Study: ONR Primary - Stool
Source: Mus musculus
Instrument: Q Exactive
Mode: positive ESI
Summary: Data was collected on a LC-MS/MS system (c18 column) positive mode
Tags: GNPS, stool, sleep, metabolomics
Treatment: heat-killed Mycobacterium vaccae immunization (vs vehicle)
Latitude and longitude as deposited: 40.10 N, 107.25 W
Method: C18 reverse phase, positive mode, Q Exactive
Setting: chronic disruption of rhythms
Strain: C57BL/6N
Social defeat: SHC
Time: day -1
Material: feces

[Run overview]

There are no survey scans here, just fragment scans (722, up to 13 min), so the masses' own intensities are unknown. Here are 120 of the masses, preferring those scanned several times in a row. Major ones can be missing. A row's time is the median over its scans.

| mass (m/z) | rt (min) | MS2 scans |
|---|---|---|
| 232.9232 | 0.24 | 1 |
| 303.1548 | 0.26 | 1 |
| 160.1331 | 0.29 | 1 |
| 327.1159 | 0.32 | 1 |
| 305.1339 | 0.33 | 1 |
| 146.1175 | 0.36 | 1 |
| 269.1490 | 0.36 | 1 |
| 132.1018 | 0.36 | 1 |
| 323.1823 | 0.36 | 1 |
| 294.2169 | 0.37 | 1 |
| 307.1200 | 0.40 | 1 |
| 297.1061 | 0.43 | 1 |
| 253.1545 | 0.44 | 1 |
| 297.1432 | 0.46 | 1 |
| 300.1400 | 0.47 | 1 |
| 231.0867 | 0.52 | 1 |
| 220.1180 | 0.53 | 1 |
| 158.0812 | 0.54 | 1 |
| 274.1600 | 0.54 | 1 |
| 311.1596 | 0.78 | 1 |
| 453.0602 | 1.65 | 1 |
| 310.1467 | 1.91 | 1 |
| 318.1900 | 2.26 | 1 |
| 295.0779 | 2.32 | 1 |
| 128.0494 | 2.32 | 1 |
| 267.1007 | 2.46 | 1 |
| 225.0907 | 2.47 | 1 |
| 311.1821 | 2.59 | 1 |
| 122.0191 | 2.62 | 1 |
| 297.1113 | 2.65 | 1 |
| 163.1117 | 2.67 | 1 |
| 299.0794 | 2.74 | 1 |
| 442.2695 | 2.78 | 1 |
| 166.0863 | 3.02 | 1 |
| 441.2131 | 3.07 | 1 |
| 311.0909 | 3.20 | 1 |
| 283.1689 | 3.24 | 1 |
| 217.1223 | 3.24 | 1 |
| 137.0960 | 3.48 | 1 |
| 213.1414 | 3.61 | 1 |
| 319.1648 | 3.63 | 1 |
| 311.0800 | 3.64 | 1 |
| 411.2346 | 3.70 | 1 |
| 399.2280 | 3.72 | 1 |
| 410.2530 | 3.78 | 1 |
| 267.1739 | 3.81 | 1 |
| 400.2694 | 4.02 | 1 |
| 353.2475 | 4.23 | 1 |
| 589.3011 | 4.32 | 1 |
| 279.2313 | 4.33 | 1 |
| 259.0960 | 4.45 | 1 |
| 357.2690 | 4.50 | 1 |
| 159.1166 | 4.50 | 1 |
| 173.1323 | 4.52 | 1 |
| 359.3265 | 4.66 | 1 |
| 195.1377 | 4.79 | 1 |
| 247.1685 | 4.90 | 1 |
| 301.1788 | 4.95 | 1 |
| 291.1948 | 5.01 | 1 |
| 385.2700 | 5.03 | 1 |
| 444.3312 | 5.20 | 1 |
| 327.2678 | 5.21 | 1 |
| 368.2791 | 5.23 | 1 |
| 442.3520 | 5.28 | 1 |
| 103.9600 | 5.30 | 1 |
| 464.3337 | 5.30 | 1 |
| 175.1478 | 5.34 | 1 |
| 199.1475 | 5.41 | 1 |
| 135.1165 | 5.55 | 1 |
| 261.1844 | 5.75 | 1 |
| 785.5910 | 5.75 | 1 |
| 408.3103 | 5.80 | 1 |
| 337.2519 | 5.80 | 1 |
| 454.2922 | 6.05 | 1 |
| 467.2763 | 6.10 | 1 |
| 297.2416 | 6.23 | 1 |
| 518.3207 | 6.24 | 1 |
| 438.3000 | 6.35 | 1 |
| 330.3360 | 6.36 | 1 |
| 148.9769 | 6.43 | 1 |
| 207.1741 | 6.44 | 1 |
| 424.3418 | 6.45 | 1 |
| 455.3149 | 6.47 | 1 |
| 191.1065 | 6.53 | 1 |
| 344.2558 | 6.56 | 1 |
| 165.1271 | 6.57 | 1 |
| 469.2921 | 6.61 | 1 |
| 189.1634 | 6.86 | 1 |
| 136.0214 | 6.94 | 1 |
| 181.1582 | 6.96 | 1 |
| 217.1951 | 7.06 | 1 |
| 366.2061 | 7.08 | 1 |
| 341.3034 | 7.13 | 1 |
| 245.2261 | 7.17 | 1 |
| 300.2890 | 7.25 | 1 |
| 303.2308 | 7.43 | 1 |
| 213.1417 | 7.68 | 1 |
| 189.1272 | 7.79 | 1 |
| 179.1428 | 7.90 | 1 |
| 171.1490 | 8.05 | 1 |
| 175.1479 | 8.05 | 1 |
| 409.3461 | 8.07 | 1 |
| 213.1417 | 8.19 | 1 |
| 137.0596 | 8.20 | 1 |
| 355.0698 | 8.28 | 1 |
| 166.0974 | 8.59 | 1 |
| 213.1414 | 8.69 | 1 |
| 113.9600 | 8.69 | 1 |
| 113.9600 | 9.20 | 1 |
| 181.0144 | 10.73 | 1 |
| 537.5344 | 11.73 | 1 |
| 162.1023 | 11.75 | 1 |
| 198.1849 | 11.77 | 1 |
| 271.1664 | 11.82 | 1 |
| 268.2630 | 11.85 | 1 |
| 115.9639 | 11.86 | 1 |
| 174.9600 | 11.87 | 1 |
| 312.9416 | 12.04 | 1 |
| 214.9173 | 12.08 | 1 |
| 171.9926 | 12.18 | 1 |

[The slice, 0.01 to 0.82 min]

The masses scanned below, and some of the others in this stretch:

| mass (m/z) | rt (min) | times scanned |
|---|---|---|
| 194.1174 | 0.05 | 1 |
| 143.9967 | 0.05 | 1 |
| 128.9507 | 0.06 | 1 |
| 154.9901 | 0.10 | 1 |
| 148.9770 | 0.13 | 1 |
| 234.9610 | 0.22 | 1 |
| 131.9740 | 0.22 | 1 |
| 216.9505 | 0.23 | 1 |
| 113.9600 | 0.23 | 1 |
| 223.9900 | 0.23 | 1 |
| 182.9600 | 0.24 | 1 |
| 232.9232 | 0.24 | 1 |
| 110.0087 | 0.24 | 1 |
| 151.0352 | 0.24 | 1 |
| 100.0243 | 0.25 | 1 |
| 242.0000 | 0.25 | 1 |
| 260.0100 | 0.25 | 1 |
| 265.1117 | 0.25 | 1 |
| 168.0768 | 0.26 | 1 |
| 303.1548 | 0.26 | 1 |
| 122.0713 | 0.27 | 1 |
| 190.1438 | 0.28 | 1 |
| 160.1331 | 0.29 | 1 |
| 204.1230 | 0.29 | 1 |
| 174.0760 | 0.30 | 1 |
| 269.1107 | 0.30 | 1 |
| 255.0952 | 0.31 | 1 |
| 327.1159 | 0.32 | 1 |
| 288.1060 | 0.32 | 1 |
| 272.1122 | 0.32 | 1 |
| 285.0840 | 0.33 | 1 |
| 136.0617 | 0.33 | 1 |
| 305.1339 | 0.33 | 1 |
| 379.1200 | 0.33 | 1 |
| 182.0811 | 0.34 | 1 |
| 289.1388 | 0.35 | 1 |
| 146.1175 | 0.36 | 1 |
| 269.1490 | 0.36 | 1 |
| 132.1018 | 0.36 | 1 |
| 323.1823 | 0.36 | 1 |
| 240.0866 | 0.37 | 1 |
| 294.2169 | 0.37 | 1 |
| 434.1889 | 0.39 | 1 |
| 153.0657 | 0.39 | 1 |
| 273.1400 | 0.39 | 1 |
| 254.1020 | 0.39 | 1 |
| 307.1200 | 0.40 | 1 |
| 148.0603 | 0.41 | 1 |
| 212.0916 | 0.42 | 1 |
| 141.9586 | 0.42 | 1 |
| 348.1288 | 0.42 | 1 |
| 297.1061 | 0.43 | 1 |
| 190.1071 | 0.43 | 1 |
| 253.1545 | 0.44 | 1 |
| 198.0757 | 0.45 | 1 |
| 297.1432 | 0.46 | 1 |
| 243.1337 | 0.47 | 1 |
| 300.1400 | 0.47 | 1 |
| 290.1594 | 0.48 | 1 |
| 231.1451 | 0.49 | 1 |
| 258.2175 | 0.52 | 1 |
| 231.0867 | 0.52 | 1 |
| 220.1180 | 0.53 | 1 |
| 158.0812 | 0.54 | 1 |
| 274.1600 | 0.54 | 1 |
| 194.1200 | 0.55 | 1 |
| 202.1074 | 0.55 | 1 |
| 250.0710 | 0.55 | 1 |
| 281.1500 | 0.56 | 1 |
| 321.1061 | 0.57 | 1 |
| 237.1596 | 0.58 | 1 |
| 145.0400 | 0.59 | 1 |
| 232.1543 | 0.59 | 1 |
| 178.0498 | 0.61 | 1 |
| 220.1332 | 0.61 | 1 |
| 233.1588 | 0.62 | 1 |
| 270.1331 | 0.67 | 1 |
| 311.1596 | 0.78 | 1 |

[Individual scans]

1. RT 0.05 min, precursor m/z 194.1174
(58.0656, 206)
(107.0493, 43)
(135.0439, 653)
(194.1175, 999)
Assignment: [M]+ of C11H16NO2; best candidate, uncertain: (4-carboxyphenyl)methyl-trimethylazanium, C[N+](C)(C)Cc1ccc(C(=O)O)cc1.
Peak assignments: 58.0656: C3H8N+; 107.0493: C7H7O+; 135.0439: C8H7O2+; 194.1175: C11H16NO2+ precursor
Ranked candidates for C11H16NO2 [M]+: 0.58 (4-carboxyphenyl)methyl-trimethylazanium, C[N+](C)(C)Cc1ccc(C(=O)O)cc1; 0.06 (3-carboxyphenyl)methyl-trimethylazanium, C[N+](C)(C)Cc1cccc(C(=O)O)c1; 0.36 other

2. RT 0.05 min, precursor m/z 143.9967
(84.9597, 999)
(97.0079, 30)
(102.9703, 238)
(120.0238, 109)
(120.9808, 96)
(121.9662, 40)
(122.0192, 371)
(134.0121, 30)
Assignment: Reads as inorganic or metal-containing ion. This scan alone may not settle the call.

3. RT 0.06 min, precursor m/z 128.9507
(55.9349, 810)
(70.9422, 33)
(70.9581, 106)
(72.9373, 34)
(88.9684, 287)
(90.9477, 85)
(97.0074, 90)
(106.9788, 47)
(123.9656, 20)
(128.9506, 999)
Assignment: Reads as inorganic or metal-containing ion.

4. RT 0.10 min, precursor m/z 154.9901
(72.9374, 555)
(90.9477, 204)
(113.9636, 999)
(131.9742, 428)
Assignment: Reads as inorganic or metal-containing ion.

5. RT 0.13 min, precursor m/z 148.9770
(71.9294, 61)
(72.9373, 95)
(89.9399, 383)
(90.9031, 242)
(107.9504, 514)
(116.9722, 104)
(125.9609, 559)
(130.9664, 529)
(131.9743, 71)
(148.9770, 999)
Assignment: Reads as inorganic or metal-containing ion.

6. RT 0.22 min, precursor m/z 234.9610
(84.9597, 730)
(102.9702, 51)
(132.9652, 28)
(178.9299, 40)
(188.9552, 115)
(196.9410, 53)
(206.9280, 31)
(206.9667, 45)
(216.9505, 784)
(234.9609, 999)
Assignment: Reads as inorganic or metal-containing ion.

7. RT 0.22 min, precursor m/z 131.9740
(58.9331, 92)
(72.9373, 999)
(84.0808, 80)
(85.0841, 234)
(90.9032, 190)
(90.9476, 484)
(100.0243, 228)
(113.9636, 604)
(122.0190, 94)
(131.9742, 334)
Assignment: Probably not a sample metabolite as such: iron adduct ion, FeC2H6NO2+.

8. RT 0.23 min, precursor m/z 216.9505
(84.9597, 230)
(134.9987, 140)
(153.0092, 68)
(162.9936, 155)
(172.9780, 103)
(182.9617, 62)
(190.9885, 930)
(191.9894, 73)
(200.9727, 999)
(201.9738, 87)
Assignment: Reads as inorganic or metal-containing ion. This scan alone may not settle the call.

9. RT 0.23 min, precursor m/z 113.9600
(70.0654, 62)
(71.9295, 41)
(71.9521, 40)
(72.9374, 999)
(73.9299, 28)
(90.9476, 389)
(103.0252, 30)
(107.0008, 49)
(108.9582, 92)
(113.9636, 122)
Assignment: Reads as inorganic or metal-containing ion.

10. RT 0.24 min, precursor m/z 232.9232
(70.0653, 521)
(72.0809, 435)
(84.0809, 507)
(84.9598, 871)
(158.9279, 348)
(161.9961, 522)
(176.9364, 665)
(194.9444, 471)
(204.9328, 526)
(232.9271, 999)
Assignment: Reads as inorganic or metal-containing ion. This scan alone may not settle the call.

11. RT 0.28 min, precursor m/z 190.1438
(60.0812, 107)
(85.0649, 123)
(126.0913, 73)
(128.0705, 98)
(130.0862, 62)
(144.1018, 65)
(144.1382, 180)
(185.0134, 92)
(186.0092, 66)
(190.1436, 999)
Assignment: Ion formula C9H20NO3+; adduct and structure open.
Peak assignments: 60.0812: C3H10N+; 85.0649: C5H9O+; 126.0913: C7H12NO+; 128.0705: C6H10NO2+; 130.0862: C6H12NO2+; 144.1018: C7H14NO2+; 144.1382: C8H18NO+; 190.1436: C9H20NO3+ precursor

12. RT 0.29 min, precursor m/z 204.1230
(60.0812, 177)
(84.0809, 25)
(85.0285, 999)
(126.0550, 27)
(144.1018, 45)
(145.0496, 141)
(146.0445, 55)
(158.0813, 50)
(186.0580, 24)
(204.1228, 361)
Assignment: Ion formula C9H18NO4+; adduct and structure open. Likely class: Carboxylic acids and derivatives.
Peak assignments: 60.0812: C3H10N+; 85.0285: C4H5O2+; 144.1018: C7H14NO2+; 145.0496: C6H9O4+; 146.0445: C5H8NO4+; 158.0813: C7H12NO3+; 204.1228: C9H18NO4+ precursor

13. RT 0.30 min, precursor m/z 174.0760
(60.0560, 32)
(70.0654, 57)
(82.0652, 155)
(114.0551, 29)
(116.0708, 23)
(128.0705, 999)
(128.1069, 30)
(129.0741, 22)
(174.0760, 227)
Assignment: Likely formula C7H11NO4 ([M+H]+, ion C7H12NO4+).
Peak assignments: 70.0654: C4H8N+; 82.0652: C5H8N+; 128.0705: C6H10NO2+; 174.0760: C7H12NO4+ precursor
Ranked candidates for C7H11NO4 [M+H]+: 0.14 2,6-Piperidinedicarboxylic acid, O=C(O)C1CCCC(C(=O)O)N1; 0.86 other

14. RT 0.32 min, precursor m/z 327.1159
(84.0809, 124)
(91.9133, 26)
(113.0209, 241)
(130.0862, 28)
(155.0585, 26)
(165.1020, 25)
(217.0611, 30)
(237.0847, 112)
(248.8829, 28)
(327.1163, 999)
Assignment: [M+Na]+ of C12H20N2O7; a weak lead is Deoxyfructosazine, OCC(O)C(O)Cc1cnc(C(O)C(O)C(O)CO)cn1 or something close to it. Likely class: Diazines. This scan alone may not settle the call.
Peak assignments: 84.0809: C5H10N+; 113.0209: C3H6NaO3+; 130.0862: C6H12NO2+; 165.1020: C9H13N2O+; 217.0611: C11H9N2O3+; 237.0847: C9H14N2NaO4+; 327.1163: C12H20N2NaO7+ precursor
Ranked candidates for C12H20N2O7 [M+Na]+: 0.36 Deoxyfructosazine, OCC(O)C(O)Cc1cnc(C(O)C(O)C(O)CO)cn1; 0.19 OCC(O)C(O)Cc1cncc(C(O)C(O)C(O)CO)n1; 0.45 other

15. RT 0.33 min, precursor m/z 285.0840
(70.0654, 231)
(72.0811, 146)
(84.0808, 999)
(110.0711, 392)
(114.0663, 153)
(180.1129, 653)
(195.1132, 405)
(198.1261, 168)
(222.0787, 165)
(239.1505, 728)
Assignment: Best ion formula, uncertain: C10H18KN2O5+. Another ion of the same compound would help confirm this.

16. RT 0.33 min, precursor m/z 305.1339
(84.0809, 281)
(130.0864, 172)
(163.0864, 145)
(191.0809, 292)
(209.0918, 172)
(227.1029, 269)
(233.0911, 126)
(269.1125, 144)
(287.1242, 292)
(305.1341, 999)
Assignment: Appears at about the same time as scan 14, and the two masses fit one molecule, C12H20N2O7, as [M+Na]+ there and [M+H]+ here. So this ion is probably C12H21N2O7+.
Peak assignments: 84.0809: C5H10N+; 130.0864: C6H12NO2+; 163.0864: C9H11N2O+; 191.0809: C10H11N2O2+; 209.0918: C10H13N2O3+; 227.1029: C10H15N2O4+; 233.0911: C12H13N2O3+; 269.1125: C12H17N2O5+; 287.1242: C12H19N2O6+; 305.1341: C12H21N2O7+ precursor
Ranked candidates for C12H20N2O7 [M+H]+: 0.09 OCC(O)C(O)Cc1cncc(C(O)C(O)C(O)CO)n1; 0.05 Deoxyfructosazine, OCC(O)C(O)Cc1cnc(C(O)C(O)C(O)CO)cn1; 0.86 other

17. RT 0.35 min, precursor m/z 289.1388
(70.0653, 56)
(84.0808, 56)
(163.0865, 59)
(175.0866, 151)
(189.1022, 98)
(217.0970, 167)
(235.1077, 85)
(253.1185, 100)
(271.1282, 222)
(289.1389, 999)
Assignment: Likely formula C12H20N2O6 ([M+H]+, ion C12H21N2O6+). Likely class: Diazines.
Peak assignments: 70.0653: C4H8N+; 84.0808: C5H10N+; 163.0865: C9H11N2O+; 175.0866: C10H11N2O+; 189.1022: C11H13N2O+; 217.0970: C12H13N2O2+; 235.1077: C12H15N2O3+; 253.1185: C12H17N2O4+; 271.1282: C12H19N2O5+; 289.1389: C12H21N2O6+ precursor
Ranked candidates for C12H20N2O6 [M+H]+: 0.08 4-[6-(2,3,4-trihydroxybutyl)pyrazin-2-yl]butane-1,2,3-triol, OCC(O)C(O)Cc1cncc(CC(O)C(O)CO)n1; 0.06 4-[5-(2,3,4-trihydroxybutyl)pyrazin-2-yl]butane-1,2,3-triol, OCC(O)C(O)Cc1cnc(CC(O)C(O)CO)cn1 (in silico); 0.05 1-[5-(3,4-dihydroxybutyl)pyrazin-2-yl]butane-1,2,3,4-tetrol, OCC(O)CCc1cnc(C(O)C(O)C(O)CO)cn1; 0.81 other

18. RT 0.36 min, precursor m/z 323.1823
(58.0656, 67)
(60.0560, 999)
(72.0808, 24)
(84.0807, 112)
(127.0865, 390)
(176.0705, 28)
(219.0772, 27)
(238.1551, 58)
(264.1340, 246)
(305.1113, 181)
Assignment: Best ion formula, uncertain: C14H23N6O3+.
Peak assignments: 58.0656: C3H8N+; 84.0807: C5H10N+; 127.0865: C6H11N2O+; 238.1551: C12H20N3O2+; 264.1340: C13H18N3O3+

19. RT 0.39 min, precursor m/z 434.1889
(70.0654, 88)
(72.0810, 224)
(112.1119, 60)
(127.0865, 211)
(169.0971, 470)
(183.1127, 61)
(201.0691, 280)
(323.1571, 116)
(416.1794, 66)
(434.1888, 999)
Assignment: Likely formula C17H31N5O4S2 ([M+H]+, ion C17H32N5O4S2+). Likely class: Carboxylic acids and derivatives.
Peak assignments: 70.0654: C4H8N+; 72.0810: C4H10N+; 112.1119: C7H14N+; 127.0865: C6H11N2O+; 169.0971: C8H13N2O2+; 183.1127: C9H15N2O2+; 323.1571: C12H27N4O2S2+; 416.1794: C17H30N5O3S2+; 434.1888: C17H32N5O4S2+ precursor

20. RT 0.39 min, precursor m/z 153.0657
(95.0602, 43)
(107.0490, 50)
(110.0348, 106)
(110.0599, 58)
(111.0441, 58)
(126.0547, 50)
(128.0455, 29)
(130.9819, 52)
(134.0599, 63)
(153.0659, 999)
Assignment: Ion formula C7H9N2O2+; adduct and structure open.

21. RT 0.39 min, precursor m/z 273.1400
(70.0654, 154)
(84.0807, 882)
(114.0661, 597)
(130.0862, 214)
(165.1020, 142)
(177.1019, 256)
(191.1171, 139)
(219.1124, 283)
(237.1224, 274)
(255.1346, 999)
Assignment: Fragments with one fitting formula: 84.0807 C5H10N+, 70.0654 C4H8N+. Often a marker: 84.0807 (lysine or pipecolate immonium), 70.0654 (proline immonium); isomers are possible. Formula: undetermined. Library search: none.

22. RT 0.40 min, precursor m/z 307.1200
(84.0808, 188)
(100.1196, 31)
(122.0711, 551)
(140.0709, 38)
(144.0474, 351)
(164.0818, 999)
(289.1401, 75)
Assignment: Likely formula C14H19N4O2S ([M]+, ion C14H19N4O2S+). Likely class: Diazines.
Peak assignments: 84.0808: C5H10N+; 122.0711: C6H8N3+; 144.0474: C6H10NOS+; 164.0818: C8H10N3O+
Ranked candidates for C14H19N4O2S [M]+: 0.20 CC(=O)Nc1nc(C)ncc1C[n+]1csc(CCO)c1C (in silico); 0.09 CC(=O)OCCc1sc[n+](Cc2cnc(C)nc2N)c1C; 0.03 CC(=O)Nc1ccc(C[n+]2csc(CCO)c2C)c(N)n1; 0.68 other

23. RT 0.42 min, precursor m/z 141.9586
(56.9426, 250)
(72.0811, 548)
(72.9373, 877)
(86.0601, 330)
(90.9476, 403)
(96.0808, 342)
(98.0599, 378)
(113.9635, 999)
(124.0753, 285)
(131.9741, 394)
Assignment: Probably not a sample metabolite as such: iron adduct ion, FeC3H4NO2+.

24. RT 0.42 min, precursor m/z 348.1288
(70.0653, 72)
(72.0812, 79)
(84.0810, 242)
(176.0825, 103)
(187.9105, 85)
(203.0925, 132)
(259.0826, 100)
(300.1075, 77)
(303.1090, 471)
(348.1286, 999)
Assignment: Best ion formula, uncertain: C14H22NO9+. Another ion of the same compound would help confirm this.

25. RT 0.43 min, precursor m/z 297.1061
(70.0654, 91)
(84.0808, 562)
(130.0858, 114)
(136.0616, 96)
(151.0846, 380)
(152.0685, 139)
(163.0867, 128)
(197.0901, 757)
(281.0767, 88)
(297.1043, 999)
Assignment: Likely formula C11H18N2O6 ([M+Na]+, ion C11H18N2NaO6+). Likely class: Carboxylic acids and derivatives.
Peak assignments: 70.0654: C4H8N+; 84.0808: C5H10N+; 130.0858: C6H12NO2+; 151.0846: C6H12N2NaO+; 152.0685: C6H11NNaO2+; 163.0867: C9H11N2O+; 197.0901: C7H14N2NaO3+; 297.1043: C11H18N2NaO6+ precursor

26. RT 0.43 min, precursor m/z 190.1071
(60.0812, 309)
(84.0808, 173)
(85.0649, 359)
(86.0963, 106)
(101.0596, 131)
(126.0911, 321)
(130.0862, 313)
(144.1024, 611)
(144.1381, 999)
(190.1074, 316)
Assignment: Ion formula C8H16NO4+; adduct and structure open. Likely class: Carboxylic acids and derivatives.
Peak assignments: 60.0812: C3H10N+; 84.0808: C5H10N+; 85.0649: C5H9O+; 86.0963: C5H12N+; 101.0596: C5H9O2+; 126.0911: C7H12NO+; 130.0862: C6H12NO2+; 144.1024: C7H14NO2+; 190.1074: C8H16NO4+ precursor

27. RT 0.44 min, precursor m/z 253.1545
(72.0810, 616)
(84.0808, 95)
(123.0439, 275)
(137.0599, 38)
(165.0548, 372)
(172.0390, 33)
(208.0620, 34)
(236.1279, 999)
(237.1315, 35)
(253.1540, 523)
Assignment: [M+H]+ of C13H20N2O3, probably N-(4-aminobutyl)-3-(3,4-dihydroxyphenyl)propanimidic acid, NCCCCNC(=O)CCc1ccc(O)c(O)c1. Likely class: Phenols.
Peak assignments: 72.0810: C4H10N+ from *CCCCN; 84.0808: C5H10N+; 123.0439: C7H7O2+ from *Cc1ccc(O)c(O)c1; 165.0548: C9H9O3+ from *C(=O)CCc1ccc(O)c(O)c1; 236.1279: C13H18NO3+; 253.1540: C13H21N2O3+ precursor
Ranked candidates for C13H20N2O3 [M+H]+: 0.73 N-(4-aminobutyl)-3-(3,4-dihydroxyphenyl)propanimidic acid, NCCCCNC(=O)CCc1ccc(O)c(O)c1; 0.27 other

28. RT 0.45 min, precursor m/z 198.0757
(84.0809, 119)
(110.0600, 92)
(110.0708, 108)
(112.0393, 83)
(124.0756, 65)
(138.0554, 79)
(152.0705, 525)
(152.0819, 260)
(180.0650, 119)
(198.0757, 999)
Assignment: Ion formula C9H12NO4+; adduct and structure open.
Peak assignments: 84.0809: C5H10N+; 110.0600: C6H8NO+; 112.0393: C5H6NO2+; 124.0756: C7H10NO+; 138.0554: C7H8NO2+; 152.0705: C8H10NO2+; 180.0650: C9H10NO3+; 198.0757: C9H12NO4+ precursor

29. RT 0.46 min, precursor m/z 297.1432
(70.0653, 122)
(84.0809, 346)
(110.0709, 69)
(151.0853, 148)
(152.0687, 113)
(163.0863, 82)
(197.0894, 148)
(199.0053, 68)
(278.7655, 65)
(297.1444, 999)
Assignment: Best ion formula, uncertain: C14H21N2O5+. This scan alone may not settle the call.
Peak assignments: 70.0653: C4H8N+; 84.0809: C5H10N+; 163.0863: C9H11N2O+; 297.1444: C14H21N2O5+ precursor

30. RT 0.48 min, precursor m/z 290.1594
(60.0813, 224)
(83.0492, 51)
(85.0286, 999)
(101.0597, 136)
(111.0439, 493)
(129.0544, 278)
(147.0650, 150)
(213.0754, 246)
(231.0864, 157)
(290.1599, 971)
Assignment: C13H23NO6, seen as [M+H]+: CAR 6:1;O2. Only the carbons, unsaturation and extra oxygens of the chain are known. (acylcarnitine).
Peak assignments: 60.0813: C3H10N+; 83.0492: C5H7O+; 85.0286: C4H5O2+; 101.0597: C5H9O2+; 111.0439: C6H7O2+; 129.0544: C6H9O3+; 213.0754: C10H13O5+; 231.0864: C10H15O6+; 290.1599: C13H24NO6+ precursor

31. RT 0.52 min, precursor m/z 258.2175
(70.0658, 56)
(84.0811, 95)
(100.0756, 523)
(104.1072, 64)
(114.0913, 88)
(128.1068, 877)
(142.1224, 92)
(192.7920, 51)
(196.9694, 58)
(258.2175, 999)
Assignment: Likely formula C13H27N3O2 ([M+H]+, ion C13H28N3O2+).
Peak assignments: 70.0658: C4H8N+; 84.0811: C5H10N+; 100.0756: C5H10NO+; 104.1072: C5H14NO+; 114.0913: C6H12NO+; 128.1068: C7H14NO+; 142.1224: C8H16NO+; 258.2175: C13H28N3O2+ precursor
Ranked candidates for C13H27N3O2 [M+H]+: 0.12 CCCC(=O)NCCCCNCCCNC(C)=O (in silico); 0.07 CCCC(=O)NCCCNCCCCNC(C)=O (in silico); 0.81 other

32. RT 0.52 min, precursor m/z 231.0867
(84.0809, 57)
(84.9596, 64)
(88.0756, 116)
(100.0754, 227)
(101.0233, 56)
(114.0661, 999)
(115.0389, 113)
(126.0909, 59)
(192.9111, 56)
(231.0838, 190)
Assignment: Fragments with one fitting formula: 115.0389 C5H7O3+, 114.0661 C4H8N3O+, 101.0233 C4H5O3+, 88.0756 C4H10NO+, 84.0809 C5H10N+. Formula: undetermined. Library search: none.

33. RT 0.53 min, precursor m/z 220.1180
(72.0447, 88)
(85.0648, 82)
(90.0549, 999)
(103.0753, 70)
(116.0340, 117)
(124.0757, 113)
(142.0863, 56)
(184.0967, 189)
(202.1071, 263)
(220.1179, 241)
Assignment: Level 2: pantothenic acid | C9H17NO5 | [M+H]+ | CC(C)(CO)C(O)C(=O)NCCC(=O)O. Compound class: Organooxygen compounds.
Peak assignments: 72.0447: C3H6NO+; 85.0648: C5H9O+; 90.0549: C3H8NO2+; 103.0753: C5H11O2+ from *C(O)C(C)(C)CO; 116.0340: C4H6NO3+ from *C(=O)NCCC(=O)O; 124.0757: C7H10NO+; 142.0863: C7H12NO2+; 184.0967: C9H14NO3+; 202.1071: C9H16NO4+; 220.1179: C9H18NO5+ precursor

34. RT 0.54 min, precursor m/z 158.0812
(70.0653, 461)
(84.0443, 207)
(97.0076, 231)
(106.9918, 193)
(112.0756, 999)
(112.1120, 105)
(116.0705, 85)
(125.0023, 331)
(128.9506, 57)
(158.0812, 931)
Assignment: Likely formula C7H11NO3 ([M+H]+, ion C7H12NO3+).
Peak assignments: 70.0653: C4H8N+; 84.0443: C4H6NO+; 112.0756: C6H10NO+; 116.0705: C5H10NO2+; 158.0812: C7H12NO3+ precursor

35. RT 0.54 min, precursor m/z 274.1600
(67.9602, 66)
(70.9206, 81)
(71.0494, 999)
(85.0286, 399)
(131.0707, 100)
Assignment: Fragments with one fitting formula: 85.0286 C4H5O2+, 71.0494 C4H7O+. Formula: undetermined. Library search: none.

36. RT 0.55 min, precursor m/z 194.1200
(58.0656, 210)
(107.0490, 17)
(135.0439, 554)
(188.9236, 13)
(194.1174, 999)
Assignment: Likely formula C11H15NO2 ([M+H]+, ion C11H16NO2+).
Peak assignments: 58.0656: C3H8N+; 135.0439: C8H7O2+; 194.1174: C11H16NO2+ precursor
Ranked candidates for C11H15NO2 [M+H]+: 0.30 Butyl 4-aminobenzoate, CCCCOC(=O)c1ccc(N)cc1; 0.07 pentyl pyridine-4-carboxylate, CCCCCOC(=O)c1ccncc1; 0.63 other

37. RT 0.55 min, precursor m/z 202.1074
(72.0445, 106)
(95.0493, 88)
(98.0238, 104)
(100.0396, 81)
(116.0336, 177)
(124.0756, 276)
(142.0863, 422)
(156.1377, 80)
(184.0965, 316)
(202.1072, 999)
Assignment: Elutes with scan 33, and together they fit one molecule, C9H17NO5, as [M+H]+ there and [M+H-H2O]+ here. The ion is then C9H16NO4+.
Peak assignments: 72.0445: C3H6NO+; 95.0493: C6H7O+; 98.0238: C4H4NO2+; 100.0396: C4H6NO2+; 116.0336: C4H6NO3+; 124.0756: C7H10NO+; 142.0863: C7H12NO2+; 184.0965: C9H14NO3+; 202.1072: C9H16NO4+ precursor

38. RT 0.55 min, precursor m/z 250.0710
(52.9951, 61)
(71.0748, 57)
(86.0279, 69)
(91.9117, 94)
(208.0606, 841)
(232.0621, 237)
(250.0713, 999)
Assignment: Likely formula C12H11NO5 ([M+H]+, ion C12H12NO5+). This scan alone may not settle the call.
Peak assignments: 208.0606: C10H10NO4+; 250.0713: C12H12NO5+ precursor
Ranked candidates for C12H11NO5 [M+H]+: 0.07 CC(=O)C(=Cc1cc(O)cc([N+](=O)[O-])c1)C(C)=O (in silico); 0.06 2-acetamido-3-(1,3-benzodioxol-5-yl)prop-2-enoic acid, CC(=O)NC(=Cc1ccc2c(c1)OCO2)C(=O)O; 0.05 (5-methoxy-3-methyl-4,7-dioxo-1H-indol-2-yl) acetate, COC1=CC(=O)c2[nH]c(OC(C)=O)c(C)c2C1=O; 0.82 other

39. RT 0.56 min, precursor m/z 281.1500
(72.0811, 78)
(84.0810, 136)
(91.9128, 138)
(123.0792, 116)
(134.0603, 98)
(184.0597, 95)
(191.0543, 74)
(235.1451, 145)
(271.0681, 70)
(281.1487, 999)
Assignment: Ion formula C14H21N2O4+; adduct and structure open. This scan alone may not settle the call.
Peak assignments: 72.0811: C4H10N+; 84.0810: C5H10N+; 134.0603: C8H8NO+; 184.0597: C8H10NO4+; 235.1451: C13H19N2O2+; 281.1487: C14H21N2O4+ precursor

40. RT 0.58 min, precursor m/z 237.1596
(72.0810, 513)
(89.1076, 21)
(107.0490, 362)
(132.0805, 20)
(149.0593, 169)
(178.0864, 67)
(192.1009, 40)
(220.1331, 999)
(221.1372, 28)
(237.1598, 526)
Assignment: [M+H]+ of C13H20N2O2; best candidate, uncertain: N-(4-aminobutyl)-3-(4-hydroxyphenyl)propanimidic acid, NCCCCNC(=O)CCc1ccc(O)cc1.
Peak assignments: 72.0810: C4H10N+; 107.0490: C7H7O+; 149.0593: C9H9O2+; 178.0864: C10H12NO2+; 220.1331: C13H18NO2+; 237.1598: C13H21N2O2+ precursor
Ranked candidates for C13H20N2O2 [M+H]+: 0.62 N-(4-aminobutyl)-3-(4-hydroxyphenyl)propanimidic acid, NCCCCNC(=O)CCc1ccc(O)cc1; 0.04 N-(4-aminobutyl)-3-(2-hydroxyphenyl)propanamide, NCCCCNC(=O)CCc1ccccc1O; 0.34 other

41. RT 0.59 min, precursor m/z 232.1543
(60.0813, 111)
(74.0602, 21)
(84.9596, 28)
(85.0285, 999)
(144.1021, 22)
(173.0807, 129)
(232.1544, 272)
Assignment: Lipid CAR 4:0 (C11H22NO4, [M]+), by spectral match. The spectrum gives chain length, not branching or attachment site. Compound class: acylcarnitine.
Peak assignments: 60.0813: C3H10N+; 85.0285: C4H5O2+; 144.1021: C7H14NO2+; 173.0807: C8H13O4+; 232.1544: C11H22NO4+ precursor

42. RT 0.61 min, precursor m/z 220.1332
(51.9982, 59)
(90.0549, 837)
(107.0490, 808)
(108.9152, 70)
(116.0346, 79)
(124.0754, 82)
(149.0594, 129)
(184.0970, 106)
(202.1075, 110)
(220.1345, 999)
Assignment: Comes out with scan 40, and together they fit one molecule, C13H20N2O2, as [M+H]+ there and [M+H-NH3]+ here. So this ion is probably C13H18NO2+.
Peak assignments: 90.0549: C3H8NO2+; 107.0490: C7H7O+; 124.0754: C7H10NO+; 149.0594: C9H9O2+; 220.1345: C13H18NO2+ precursor

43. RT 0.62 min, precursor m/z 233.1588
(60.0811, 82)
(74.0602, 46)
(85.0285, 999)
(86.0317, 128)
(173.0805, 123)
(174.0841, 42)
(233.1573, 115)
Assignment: Fragments with one fitting formula: 60.0811 C3H10N+. Formula: undetermined. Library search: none.

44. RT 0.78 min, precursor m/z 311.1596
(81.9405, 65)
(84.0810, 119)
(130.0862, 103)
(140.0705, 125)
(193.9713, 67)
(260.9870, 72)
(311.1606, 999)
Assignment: Ion formula C15H23N2O5+; adduct and structure open. Likely class: Carboxylic acids and derivatives.
Peak assignments: 84.0810: C5H10N+; 130.0862: C6H12NO2+; 140.0705: C7H10NO2+; 311.1606: C15H23N2O5+ precursor

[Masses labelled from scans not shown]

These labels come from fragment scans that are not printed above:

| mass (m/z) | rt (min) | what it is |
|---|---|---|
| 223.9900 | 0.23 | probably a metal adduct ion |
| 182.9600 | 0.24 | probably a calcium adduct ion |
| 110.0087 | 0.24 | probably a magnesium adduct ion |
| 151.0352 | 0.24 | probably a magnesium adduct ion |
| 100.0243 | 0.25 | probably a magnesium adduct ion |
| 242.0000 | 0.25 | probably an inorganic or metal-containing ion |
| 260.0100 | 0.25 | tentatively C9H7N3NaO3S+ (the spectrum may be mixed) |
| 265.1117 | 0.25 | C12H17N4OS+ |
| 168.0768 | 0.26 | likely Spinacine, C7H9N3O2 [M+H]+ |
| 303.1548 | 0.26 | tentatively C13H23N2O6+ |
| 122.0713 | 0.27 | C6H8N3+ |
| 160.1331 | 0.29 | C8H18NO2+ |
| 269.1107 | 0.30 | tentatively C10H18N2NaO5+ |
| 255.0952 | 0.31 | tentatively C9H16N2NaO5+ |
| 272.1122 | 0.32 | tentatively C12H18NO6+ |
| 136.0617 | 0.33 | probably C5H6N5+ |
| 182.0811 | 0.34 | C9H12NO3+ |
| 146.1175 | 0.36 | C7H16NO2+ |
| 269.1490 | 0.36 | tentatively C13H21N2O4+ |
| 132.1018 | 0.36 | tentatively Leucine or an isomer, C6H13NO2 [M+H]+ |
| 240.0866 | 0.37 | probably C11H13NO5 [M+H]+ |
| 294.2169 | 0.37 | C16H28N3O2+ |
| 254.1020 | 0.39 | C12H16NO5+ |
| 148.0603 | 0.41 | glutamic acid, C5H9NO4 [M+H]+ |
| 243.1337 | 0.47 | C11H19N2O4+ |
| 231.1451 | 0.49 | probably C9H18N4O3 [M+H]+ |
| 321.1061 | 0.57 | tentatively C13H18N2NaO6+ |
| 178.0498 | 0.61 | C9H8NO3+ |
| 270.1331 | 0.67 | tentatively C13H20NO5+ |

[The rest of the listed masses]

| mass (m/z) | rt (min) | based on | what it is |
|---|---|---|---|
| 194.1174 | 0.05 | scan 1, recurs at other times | tentatively (4-carboxyphenyl)methyl-trimethylazanium, C11H16NO2 [M]+, usually a lab contaminant (perhaps background, or a peak's tail) |
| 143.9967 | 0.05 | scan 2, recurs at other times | probably an inorganic or metal-containing ion (perhaps background, or a peak's tail) |
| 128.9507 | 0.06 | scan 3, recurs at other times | probably an inorganic or metal-containing ion (perhaps background, or a peak's tail) |
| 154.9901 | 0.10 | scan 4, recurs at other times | probably an inorganic or metal-containing ion (perhaps background, or a peak's tail) |
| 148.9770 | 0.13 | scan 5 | probably an inorganic or metal-containing ion |
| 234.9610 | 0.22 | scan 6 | probably an inorganic or metal-containing ion |
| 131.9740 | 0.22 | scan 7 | probably an iron adduct ion |
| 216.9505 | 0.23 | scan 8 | probably an inorganic or metal-containing ion |
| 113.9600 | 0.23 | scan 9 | probably an inorganic or metal-containing ion |
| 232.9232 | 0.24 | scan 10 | probably an inorganic or metal-containing ion |
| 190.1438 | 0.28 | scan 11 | C9H20NO3+ |
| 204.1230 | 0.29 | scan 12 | C9H18NO4+ |
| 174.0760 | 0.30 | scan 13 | probably C7H11NO4 [M+H]+ |
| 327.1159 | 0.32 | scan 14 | tentatively Deoxyfructosazine or an isomer, C12H20N2O7 [M+Na]+ |
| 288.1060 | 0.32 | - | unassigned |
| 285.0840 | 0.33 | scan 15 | tentatively C10H18KN2O5+ |
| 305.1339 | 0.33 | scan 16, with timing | probably [M+H]+ of the molecule that gives 327.1159 (tentatively Deoxyfructosazine or an isomer) |
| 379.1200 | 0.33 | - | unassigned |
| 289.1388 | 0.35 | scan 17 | probably C12H20N2O6 [M+H]+ |
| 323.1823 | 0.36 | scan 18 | tentatively C14H23N6O3+ |
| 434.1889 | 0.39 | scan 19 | probably C17H31N5O4S2 [M+H]+ |
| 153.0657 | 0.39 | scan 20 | probably C7H9N2O2+ |
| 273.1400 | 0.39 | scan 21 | unassigned |
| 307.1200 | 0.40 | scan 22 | probably C14H19N4O2S [M]+ |
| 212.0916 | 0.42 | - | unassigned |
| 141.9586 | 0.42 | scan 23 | probably an iron adduct ion |
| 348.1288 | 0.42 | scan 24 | tentatively C14H22NO9+ |
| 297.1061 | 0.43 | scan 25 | probably C11H18N2O6 [M+Na]+ |
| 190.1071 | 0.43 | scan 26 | C8H16NO4+ |
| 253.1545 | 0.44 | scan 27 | likely N-(4-aminobutyl)-3-(3,4-dihydroxyphenyl)propanimidic acid, C13H20N2O3 [M+H]+ |
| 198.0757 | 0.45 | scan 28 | C9H12NO4+ |
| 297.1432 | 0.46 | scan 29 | tentatively C14H21N2O5+ |
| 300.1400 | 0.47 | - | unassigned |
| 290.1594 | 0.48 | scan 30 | putatively CAR 6:1;O2, C13H23NO6 [M+H]+ |
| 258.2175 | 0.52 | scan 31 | probably C13H27N3O2 [M+H]+ |
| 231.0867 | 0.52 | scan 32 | unassigned |
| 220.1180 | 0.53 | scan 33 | putatively pantothenic acid, C9H17NO5 [M+H]+ |
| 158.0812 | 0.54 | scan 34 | probably C7H11NO3 [M+H]+ |
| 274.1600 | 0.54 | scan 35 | unassigned |
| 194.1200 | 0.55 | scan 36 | probably C11H15NO2 [M+H]+ |
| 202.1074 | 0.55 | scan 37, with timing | probably [M+H-H2O]+ of the molecule that gives 220.1180 (putatively pantothenic acid) |
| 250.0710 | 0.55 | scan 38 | probably C12H11NO5 [M+H]+ |
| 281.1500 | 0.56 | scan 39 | probably C14H21N2O4+ |
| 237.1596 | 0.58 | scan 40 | tentatively N-(4-aminobutyl)-3-(4-hydroxyphenyl)propanimidic acid, C13H20N2O2 [M+H]+ |
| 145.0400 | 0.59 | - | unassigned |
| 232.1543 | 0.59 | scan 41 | putatively CAR 4:0, C11H22NO4 [M]+ |
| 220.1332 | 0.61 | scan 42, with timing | probably [M+H-NH3]+ of the molecule that gives 237.1596 (C13H20N2O2) |
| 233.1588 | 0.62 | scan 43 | unassigned |
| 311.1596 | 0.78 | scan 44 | C15H23N2O5+ |

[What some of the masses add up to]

- At 0.32 min, 2 masses probably come from one molecule, tentatively Deoxyfructosazine or an isomer (C12H20N2O7): 327.1159 [M+Na]+ and 305.1339 [M+H]+.
- At 0.53 min, 2 masses probably come from one molecule, putatively pantothenic acid (C9H17NO5): 220.1180 [M+H]+ and 202.1074 [M+H-H2O]+.
- At 0.58 min, 2 masses probably come from one molecule, tentatively N-(4-aminobutyl)-3-(4-hydroxyphenyl)propanimidic acid (C13H20N2O2): 237.1596 [M+H]+ and 220.1332 [M+H-NH3]+.